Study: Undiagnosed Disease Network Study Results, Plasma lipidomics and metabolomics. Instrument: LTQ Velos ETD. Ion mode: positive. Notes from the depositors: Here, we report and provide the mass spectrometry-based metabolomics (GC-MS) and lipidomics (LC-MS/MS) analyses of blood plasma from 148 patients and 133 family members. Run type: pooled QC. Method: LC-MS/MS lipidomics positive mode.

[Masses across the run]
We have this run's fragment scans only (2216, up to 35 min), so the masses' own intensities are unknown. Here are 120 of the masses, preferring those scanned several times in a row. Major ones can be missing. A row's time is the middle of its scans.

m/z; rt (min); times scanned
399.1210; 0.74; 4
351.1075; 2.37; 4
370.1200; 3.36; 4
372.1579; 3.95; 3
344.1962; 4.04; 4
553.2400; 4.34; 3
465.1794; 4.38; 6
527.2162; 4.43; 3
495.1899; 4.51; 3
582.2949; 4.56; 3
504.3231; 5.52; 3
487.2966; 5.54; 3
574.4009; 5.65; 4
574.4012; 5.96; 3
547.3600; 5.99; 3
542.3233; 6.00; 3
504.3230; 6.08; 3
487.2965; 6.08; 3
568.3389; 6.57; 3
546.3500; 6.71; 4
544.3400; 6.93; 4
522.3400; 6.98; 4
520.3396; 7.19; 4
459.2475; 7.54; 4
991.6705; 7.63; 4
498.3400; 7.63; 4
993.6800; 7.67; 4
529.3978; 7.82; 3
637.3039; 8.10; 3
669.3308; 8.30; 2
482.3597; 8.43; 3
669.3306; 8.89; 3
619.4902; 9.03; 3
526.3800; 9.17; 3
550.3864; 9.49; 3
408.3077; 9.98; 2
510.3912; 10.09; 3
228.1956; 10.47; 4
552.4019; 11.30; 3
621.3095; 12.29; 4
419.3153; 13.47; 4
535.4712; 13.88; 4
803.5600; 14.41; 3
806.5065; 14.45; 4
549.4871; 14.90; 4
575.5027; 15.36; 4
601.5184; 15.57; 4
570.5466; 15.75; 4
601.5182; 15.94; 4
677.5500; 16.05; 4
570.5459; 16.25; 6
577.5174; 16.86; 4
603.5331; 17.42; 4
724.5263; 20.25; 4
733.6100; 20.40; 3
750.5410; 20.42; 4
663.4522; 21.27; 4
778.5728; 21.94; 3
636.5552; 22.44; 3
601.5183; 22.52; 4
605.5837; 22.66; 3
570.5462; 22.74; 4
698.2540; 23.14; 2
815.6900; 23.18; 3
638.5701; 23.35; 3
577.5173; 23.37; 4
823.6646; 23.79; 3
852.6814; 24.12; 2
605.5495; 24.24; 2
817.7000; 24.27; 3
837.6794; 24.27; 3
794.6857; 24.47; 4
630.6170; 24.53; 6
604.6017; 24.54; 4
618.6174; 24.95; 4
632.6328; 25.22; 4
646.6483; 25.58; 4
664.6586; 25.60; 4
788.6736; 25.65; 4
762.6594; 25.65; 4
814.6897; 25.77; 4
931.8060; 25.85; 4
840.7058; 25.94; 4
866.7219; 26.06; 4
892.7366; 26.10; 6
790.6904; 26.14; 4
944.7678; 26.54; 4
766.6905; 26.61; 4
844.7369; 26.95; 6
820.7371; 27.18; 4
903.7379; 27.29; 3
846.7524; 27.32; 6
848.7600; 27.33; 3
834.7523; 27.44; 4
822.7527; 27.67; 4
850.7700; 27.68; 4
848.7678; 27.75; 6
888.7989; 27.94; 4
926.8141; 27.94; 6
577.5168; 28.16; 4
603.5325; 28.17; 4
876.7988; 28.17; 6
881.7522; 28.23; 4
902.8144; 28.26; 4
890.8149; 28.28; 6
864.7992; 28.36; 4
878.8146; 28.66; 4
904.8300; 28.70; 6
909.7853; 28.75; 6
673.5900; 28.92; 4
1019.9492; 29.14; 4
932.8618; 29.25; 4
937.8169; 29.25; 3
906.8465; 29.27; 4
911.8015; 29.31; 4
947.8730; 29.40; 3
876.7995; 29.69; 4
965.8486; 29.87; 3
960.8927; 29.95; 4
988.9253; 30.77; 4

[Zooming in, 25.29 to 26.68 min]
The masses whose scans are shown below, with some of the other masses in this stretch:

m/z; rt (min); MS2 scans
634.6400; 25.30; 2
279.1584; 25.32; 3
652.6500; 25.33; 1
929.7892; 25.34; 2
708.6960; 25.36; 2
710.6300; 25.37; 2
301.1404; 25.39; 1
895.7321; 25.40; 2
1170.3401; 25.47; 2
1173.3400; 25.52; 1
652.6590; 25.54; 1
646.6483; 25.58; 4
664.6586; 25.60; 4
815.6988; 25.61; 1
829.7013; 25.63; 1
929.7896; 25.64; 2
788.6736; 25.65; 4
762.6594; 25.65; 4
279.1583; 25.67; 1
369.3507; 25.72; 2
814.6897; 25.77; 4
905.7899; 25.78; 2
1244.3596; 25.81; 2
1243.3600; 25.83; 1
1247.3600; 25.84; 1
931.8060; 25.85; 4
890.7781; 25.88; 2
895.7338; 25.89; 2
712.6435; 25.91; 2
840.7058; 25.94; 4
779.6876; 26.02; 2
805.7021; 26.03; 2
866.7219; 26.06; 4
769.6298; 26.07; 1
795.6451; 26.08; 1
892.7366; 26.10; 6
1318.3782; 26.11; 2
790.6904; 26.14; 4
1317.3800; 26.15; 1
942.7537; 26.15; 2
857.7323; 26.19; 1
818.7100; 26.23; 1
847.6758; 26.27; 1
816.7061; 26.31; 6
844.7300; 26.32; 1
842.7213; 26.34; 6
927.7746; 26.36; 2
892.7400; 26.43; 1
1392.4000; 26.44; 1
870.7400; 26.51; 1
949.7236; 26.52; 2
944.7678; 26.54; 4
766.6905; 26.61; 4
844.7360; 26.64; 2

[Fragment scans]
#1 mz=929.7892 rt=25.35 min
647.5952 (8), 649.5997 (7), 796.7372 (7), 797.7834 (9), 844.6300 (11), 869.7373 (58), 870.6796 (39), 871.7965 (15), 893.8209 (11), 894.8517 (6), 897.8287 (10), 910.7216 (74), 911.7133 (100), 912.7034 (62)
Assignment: Tentative composition C57H105N2O7+. Another ion of the same compound would help confirm this.

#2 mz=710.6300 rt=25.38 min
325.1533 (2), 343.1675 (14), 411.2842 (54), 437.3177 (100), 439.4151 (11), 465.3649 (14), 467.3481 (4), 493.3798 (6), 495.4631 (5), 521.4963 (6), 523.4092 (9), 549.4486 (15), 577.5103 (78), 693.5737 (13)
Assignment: The ion is C43H84NO6+. This scan alone may not settle the call. Some main peaks are unassigned, so the spectrum may be mixed.

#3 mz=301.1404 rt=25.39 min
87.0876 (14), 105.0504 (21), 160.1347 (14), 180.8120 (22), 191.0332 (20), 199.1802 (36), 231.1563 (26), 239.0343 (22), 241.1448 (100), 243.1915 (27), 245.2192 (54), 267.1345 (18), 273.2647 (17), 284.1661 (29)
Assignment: Tentative composition C16H22NaO4+. This scan alone may not settle the call. Some main peaks are unassigned, so the spectrum may be mixed.

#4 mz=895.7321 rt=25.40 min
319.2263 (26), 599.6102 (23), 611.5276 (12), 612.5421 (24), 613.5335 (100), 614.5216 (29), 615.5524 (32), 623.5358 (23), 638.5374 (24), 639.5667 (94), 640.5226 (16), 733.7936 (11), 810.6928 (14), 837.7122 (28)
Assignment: Tentative composition C55H100NaO7+. This scan alone may not settle the call. Confidence 0.79.

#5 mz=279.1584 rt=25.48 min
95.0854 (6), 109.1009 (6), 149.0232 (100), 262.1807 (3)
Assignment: Fragment formulas: 149.0232 C8H5O3+, 109.1009 C8H13+, 95.0854 C7H11+. [M+H]+ of C16H22O4; a weak lead is Dibutyl phthalate, CCCCOC(=O)c1ccccc1C(=O)OCCCC or something close to it. Confidence 0.52. Likely class: Benzene and substituted derivatives.

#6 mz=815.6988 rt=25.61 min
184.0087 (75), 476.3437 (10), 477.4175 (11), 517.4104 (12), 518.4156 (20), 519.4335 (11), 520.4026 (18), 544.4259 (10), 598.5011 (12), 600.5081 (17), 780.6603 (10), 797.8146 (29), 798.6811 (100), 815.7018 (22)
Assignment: Mass differences fit H2O + NH3 to 780.6603. Tentative composition C47H96N2O6P+. This scan alone may not settle the call.

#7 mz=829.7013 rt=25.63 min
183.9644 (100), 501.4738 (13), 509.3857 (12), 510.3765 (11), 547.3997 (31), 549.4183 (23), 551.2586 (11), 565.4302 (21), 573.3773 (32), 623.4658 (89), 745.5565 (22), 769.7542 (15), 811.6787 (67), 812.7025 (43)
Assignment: Tentative composition C51H93N2O6+. Another ion of the same compound would help confirm this.

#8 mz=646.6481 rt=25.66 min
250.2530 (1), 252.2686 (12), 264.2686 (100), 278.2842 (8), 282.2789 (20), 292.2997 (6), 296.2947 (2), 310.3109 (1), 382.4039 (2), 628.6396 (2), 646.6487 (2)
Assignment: Peaks explained: 282.2789 C18H36NO+, 278.2842 C19H36N+, 264.2686 C18H34N+, 252.2686 C17H34N+. The ion is C43H84NO2+. Confidence 1.00. Likely class: Sphingolipids.

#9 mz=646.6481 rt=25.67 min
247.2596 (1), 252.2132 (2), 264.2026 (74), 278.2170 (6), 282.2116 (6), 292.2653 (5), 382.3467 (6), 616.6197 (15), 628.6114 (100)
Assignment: The ion is C43H84NO2+. This scan alone may not settle the call.

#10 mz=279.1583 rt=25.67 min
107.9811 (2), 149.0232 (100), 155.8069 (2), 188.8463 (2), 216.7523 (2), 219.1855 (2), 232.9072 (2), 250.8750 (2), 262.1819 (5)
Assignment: Ion C16H23O4+, likely [M+H]+ of C16H22O4; structure open. Confidence 0.95. Likely class: Benzene and substituted derivatives.
Structure candidates for C16H22O4 [M+H]+, most likely first: 0.29 Diisobutyl phthalate, CC(C)COC(=O)c1ccccc1C(=O)OCC(C)C; 0.08 Dibutyl phthalate, CCCCOC(=O)c1ccccc1C(=O)OCCCC; 0.06 Octyl hydrogen phthalate, CCCCCCCCOC(=O)c1ccccc1C(=O)O; 0.05 MEHP, CCCCC(CC)COC(=O)c1ccccc1C(=O)O; 0.52 none of these

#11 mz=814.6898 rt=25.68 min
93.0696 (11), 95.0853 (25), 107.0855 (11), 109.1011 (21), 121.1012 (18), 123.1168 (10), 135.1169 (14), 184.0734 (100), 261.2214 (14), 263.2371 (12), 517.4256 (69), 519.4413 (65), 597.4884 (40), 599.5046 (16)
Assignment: Peaks explained: 519.4413 C33H59O4+, 517.4256 C33H57O4+. Lipid: TG 48:5 (C51H88O6, [M+NH4]+).

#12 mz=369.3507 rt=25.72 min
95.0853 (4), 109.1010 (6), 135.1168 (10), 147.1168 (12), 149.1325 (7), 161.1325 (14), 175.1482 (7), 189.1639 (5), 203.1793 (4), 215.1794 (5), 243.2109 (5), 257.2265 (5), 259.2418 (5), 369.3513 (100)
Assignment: Fragments: 175.1482 C13H19+, 161.1325 C12H17+, 147.1168 C11H15+, 135.1168 C10H15+. The ion is C27H45+. Confidence 1.00. Likely class: Steroids and steroid derivatives.

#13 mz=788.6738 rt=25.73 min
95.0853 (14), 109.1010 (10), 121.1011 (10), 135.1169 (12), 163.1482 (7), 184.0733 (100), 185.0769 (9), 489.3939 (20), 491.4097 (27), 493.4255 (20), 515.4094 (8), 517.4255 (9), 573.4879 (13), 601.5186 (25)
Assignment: Assigned ions: 601.5186 C39H69O4+, 493.4255 C31H57O4+, 491.4097 C31H55O4+. triacylglycerol; TG 46:4; C49H86O6; [M+NH4]+.

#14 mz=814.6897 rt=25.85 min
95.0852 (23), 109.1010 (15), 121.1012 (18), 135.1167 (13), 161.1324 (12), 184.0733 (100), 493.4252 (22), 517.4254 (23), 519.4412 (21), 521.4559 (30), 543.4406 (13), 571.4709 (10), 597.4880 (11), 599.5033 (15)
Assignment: Fragment formulas: 521.4559 C33H61O4+, 519.4412 C33H59O4+, 517.4254 C33H57O4+, 493.4252 C31H57O4+, 121.1012 C9H13+, 95.0852 C7H11+. Level 3: TG 48:5 | C51H88O6 | [M+NH4]+. Sum composition; the individual chains are not resolved.

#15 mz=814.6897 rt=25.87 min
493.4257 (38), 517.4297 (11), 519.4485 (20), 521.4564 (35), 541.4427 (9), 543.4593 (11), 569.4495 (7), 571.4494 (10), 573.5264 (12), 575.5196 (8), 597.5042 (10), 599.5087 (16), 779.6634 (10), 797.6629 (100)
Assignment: Assigned ions: 797.6629 C51H89O6+, 543.4593 C32H63O6+, 521.4564 C33H61O4+, 493.4257 C31H57O4+. The ion is C51H92NO6+. Confidence 0.93. Likely class: Glycerolipids.

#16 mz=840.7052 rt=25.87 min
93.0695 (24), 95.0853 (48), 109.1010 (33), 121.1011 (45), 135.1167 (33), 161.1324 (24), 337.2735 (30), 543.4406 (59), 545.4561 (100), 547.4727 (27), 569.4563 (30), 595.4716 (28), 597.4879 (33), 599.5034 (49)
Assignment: triacylglycerol; TG 50:6; C53H90O6; [M+NH4]+.

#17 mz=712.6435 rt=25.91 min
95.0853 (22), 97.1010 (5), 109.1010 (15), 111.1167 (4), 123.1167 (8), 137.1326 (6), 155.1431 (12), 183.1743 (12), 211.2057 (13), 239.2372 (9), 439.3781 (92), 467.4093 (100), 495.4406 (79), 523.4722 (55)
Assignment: Assigned product ions: 523.4722 C33H63O4+, 495.4406 C31H59O4+, 467.4093 C29H55O4+, 439.3781 C27H51O4+. Lipid: TG 40:0 (C43H82O6, [M+NH4]+). Only the total of carbons and double bonds is known.

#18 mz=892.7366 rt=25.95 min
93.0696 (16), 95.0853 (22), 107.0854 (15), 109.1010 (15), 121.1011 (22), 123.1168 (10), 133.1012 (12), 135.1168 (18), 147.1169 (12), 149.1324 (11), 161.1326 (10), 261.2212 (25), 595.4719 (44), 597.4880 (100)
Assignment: Level 3: TG 54:8 | C57H94O6 | [M+NH4]+.

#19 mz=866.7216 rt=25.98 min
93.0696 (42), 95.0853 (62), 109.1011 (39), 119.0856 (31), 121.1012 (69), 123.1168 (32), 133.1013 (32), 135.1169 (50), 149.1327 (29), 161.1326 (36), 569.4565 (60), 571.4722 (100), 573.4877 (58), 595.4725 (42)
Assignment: Peaks explained: 573.4877 C37H65O4+, 571.4722 C37H63O4+, 569.4565 C37H61O4+, 135.1169 C10H15+, 121.1012 C9H13+, 95.0853 C7H11+. Level 3: TG 52:7 | C55H92O6 | [M+NH4]+.

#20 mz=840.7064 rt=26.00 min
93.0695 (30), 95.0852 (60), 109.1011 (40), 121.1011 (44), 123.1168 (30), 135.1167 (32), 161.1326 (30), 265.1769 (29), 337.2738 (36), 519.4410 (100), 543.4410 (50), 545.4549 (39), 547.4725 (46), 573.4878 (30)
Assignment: Fragment formulas: 519.4410 C33H59O4+, 95.0852 C7H11+. triacylglycerol; TG 50:6; C53H90O6; [M+NH4]+.

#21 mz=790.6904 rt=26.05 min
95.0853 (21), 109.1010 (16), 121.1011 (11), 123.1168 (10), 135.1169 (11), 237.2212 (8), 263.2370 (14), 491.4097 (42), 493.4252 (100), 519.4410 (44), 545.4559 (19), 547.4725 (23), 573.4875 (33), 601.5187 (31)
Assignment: Fragments: 519.4410 C33H59O4+, 493.4252 C31H57O4+, 491.4097 C31H55O4+. triacylglycerol; TG 46:3; C49H88O6; [M+NH4]+.

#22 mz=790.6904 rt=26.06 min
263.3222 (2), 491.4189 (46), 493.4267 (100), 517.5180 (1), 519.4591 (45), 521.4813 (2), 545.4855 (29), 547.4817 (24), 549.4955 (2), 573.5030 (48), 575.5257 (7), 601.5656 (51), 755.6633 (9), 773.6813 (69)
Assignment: Fragments: 575.5257 C34H71O6+, 493.4267 C31H57O4+. The ion is C49H92NO6+. Confidence 0.92. Likely class: Glycerolipids.

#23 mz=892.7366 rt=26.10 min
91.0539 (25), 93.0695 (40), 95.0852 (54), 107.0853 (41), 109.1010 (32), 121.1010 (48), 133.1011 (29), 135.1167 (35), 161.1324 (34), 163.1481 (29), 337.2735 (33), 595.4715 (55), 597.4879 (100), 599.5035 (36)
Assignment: Assigned product ions: 597.4879 C39H65O4+, 595.4715 C39H63O4+. [M+NH4]+ of TG 54:8, C57H94O6 (rule-based lipid annotation).

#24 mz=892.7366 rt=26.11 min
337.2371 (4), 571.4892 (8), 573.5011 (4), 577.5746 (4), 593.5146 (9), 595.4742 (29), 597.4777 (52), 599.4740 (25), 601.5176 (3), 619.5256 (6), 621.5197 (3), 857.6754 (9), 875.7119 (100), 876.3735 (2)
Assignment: Fragments: 875.7119 C57H95O6+, 595.4742 C39H63O4+, 593.5146 C37H69O5+. Ion C57H98NO6+, likely [M+NH4]+ of C57H94O6; structure open. Confidence 0.98. Likely class: Glycerolipids.

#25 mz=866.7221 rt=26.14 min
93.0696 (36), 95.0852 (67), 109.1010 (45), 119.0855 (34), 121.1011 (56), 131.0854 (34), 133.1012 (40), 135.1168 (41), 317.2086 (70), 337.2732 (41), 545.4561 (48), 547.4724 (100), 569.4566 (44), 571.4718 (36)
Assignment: [M+NH4]+ of TG 52:7, C55H92O6 (rule-based lipid annotation).

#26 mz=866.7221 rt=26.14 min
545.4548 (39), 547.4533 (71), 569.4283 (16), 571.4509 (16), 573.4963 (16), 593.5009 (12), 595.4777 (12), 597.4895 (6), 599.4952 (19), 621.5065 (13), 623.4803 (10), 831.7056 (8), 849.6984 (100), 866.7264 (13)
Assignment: Assigned ions: 849.6984 C55H93O6+, 545.4548 C35H61O4+. Tentative composition C55H96NO6+.

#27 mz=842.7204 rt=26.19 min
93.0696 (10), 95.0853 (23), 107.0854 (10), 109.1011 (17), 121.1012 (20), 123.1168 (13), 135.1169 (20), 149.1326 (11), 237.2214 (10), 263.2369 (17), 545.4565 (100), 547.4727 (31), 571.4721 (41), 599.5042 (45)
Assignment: Fragments: 599.5042 C39H67O4+, 571.4721 C37H63O4+, 547.4727 C35H63O4+, 545.4565 C35H61O4+, 135.1169 C10H15+, 95.0853 C7H11+. triacylglycerol; TG 50:5; C53H92O6; [M+NH4]+.

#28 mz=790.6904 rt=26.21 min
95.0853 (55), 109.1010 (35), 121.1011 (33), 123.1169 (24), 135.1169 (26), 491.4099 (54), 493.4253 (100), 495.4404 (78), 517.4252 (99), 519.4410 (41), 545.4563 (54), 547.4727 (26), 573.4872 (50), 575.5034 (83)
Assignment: Assigned product ions: 575.5034 C37H67O4+, 517.4252 C33H57O4+, 495.4404 C31H59O4+, 493.4253 C31H57O4+, 491.4099 C31H55O4+, 95.0853 C7H11+. Level 3: TG 46:3 | C49H88O6 | [M+NH4]+. Sum composition; the individual chains are not resolved.

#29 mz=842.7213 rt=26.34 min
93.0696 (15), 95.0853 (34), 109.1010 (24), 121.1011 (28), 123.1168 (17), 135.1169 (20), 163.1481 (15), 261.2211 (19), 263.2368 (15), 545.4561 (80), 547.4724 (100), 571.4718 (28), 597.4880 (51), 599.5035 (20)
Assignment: Assigned product ions: 597.4880 C39H65O4+, 547.4724 C35H63O4+, 545.4561 C35H61O4+. triacylglycerol; TG 50:5; C53H92O6; [M+NH4]+.

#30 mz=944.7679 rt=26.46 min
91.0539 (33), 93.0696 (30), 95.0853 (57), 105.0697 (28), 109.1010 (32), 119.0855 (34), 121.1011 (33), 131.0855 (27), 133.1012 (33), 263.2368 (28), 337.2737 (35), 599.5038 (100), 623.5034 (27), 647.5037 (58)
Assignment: Peaks explained: 647.5037 C43H67O4+, 599.5038 C39H67O4+. Level 3: TG 58:10 | C61H98O6 | [M+NH4]+. Only the total of carbons and double bonds is known.

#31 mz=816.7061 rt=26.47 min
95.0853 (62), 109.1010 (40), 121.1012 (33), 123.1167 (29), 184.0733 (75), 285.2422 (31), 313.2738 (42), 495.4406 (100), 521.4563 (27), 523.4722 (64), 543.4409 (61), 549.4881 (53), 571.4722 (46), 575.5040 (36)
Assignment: Level 3: TG 48:4 | C51H90O6 | [M+NH4]+.

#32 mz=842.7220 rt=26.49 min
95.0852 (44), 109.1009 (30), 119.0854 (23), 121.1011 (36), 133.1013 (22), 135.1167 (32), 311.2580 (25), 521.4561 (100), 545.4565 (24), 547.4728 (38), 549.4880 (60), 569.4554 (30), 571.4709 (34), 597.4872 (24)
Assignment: Assigned ions: 571.4709 C37H63O4+, 549.4880 C35H65O4+, 547.4728 C35H63O4+, 521.4561 C33H61O4+, 121.1011 C9H13+, 95.0852 C7H11+. triacylglycerol; TG 50:5; C53H92O6; [M+NH4]+. Only the total of carbons and double bonds is known.

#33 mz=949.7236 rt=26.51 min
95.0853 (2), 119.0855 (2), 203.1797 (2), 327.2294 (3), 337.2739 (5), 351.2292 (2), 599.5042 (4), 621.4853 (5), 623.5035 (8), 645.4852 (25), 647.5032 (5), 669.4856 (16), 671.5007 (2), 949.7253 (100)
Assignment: Appears at about the same time as scan 30, and the two masses fit one molecule, C61H98O6, as [M+NH4]+ there and [M+Na]+ here. The ion is then C61H98NaO6+.

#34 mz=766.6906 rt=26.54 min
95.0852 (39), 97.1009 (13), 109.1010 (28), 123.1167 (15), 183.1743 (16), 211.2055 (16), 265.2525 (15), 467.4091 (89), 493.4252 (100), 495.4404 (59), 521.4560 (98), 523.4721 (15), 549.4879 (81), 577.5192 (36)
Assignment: Fragment formulas: 549.4879 C35H65O4+, 521.4560 C33H61O4+, 495.4404 C31H59O4+, 493.4252 C31H57O4+, 467.4091 C29H55O4+, 95.0852 C7H11+. Level 3: TG 44:1 | C47H88O6 | [M+NH4]+. Only the total of carbons and double bonds is known.

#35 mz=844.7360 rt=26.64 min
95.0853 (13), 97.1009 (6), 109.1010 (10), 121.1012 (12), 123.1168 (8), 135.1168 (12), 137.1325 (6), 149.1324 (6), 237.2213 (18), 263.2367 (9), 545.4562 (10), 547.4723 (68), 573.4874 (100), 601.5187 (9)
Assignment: Peaks explained: 573.4874 C37H65O4+, 547.4723 C35H63O4+, 237.2213 C16H29O+, 135.1168 C10H15+, 121.1012 C9H13+, 95.0853 C7H11+. [M+NH4]+ of TG 50:4, C53H94O6 (rule-based lipid annotation).

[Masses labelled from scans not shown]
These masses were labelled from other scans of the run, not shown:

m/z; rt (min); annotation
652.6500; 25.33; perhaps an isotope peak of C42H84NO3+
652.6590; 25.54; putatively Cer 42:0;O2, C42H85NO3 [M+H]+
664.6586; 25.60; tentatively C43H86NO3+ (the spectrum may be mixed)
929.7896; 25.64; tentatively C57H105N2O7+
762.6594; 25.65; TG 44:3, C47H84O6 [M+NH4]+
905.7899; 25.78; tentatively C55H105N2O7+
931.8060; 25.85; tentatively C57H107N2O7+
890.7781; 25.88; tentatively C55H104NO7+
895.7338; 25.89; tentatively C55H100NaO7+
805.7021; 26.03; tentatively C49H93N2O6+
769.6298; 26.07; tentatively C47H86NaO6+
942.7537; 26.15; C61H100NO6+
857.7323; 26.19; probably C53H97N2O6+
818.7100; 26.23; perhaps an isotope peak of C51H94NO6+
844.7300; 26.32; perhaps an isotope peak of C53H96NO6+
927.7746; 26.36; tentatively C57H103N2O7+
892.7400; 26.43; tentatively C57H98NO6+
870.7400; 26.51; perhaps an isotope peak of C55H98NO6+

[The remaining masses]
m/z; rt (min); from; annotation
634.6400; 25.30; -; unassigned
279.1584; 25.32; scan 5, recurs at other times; tentatively Dibutyl phthalate or an isomer, C16H22O4 [M+H]+, usually a lab contaminant (perhaps background, or a peak's tail)
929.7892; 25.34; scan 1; tentatively C57H105N2O7+
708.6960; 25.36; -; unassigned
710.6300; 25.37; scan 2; probably C43H84NO6+ (the spectrum may be mixed)
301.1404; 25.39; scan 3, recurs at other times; tentatively C16H22NaO4+ (the spectrum may be mixed) (perhaps background, or a peak's tail)
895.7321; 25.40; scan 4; tentatively C55H100NaO7+
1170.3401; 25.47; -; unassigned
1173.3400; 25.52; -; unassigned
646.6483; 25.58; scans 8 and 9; C43H84NO2+
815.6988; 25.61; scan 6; tentatively C47H96N2O6P+
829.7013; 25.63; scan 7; tentatively C51H93N2O6+
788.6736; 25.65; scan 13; TG 46:4, C49H86O6 [M+NH4]+
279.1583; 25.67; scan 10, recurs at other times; probably C16H22O4 [M+H]+ (perhaps background, or a peak's tail)
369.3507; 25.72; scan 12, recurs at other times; C27H45+ (perhaps background, or a peak's tail)
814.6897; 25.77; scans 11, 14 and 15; TG 48:5, C51H88O6 [M+NH4]+
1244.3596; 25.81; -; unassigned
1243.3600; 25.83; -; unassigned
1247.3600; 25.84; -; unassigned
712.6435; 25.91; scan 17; TG 40:0, C43H82O6 [M+NH4]+
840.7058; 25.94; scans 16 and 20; TG 50:6, C53H90O6 [M+NH4]+
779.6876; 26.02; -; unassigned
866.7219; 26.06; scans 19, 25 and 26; TG 52:7, C55H92O6 [M+NH4]+
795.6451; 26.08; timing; probably [M+Na]+ of the molecule that gives 790.6904 (TG 46:3)
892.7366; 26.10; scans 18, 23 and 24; TG 54:8, C57H94O6 [M+NH4]+
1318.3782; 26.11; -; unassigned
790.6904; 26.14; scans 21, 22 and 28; TG 46:3, C49H88O6 [M+NH4]+
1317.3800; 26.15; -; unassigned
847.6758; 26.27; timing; probably [M+Na]+ of the molecule that gives 842.7213 (TG 50:5)
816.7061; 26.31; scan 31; TG 48:4, C51H90O6 [M+NH4]+
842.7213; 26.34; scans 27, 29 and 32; TG 50:5, C53H92O6 [M+NH4]+
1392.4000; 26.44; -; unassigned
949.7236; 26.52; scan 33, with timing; probably [M+Na]+ of the molecule that gives 944.7678 (TG 58:10)
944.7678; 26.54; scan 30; TG 58:10, C61H98O6 [M+NH4]+
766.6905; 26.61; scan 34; TG 44:1, C47H88O6 [M+NH4]+
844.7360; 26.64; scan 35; TG 50:4, C53H94O6 [M+NH4]+

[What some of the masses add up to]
- At 26.14 min, 2 masses probably come from one molecule, TG 46:3 (C49H88O6): 790.6904 [M+NH4]+ and 795.6451 [M+Na]+.
- At 26.34 min, 2 masses probably come from one molecule, TG 50:5 (C53H92O6): 842.7213 [M+NH4]+ and 847.6758 [M+Na]+.
- At 26.54 min, 2 masses probably come from one molecule, TG 58:10 (C61H98O6): 944.7678 [M+NH4]+ and 949.7236 [M+Na]+.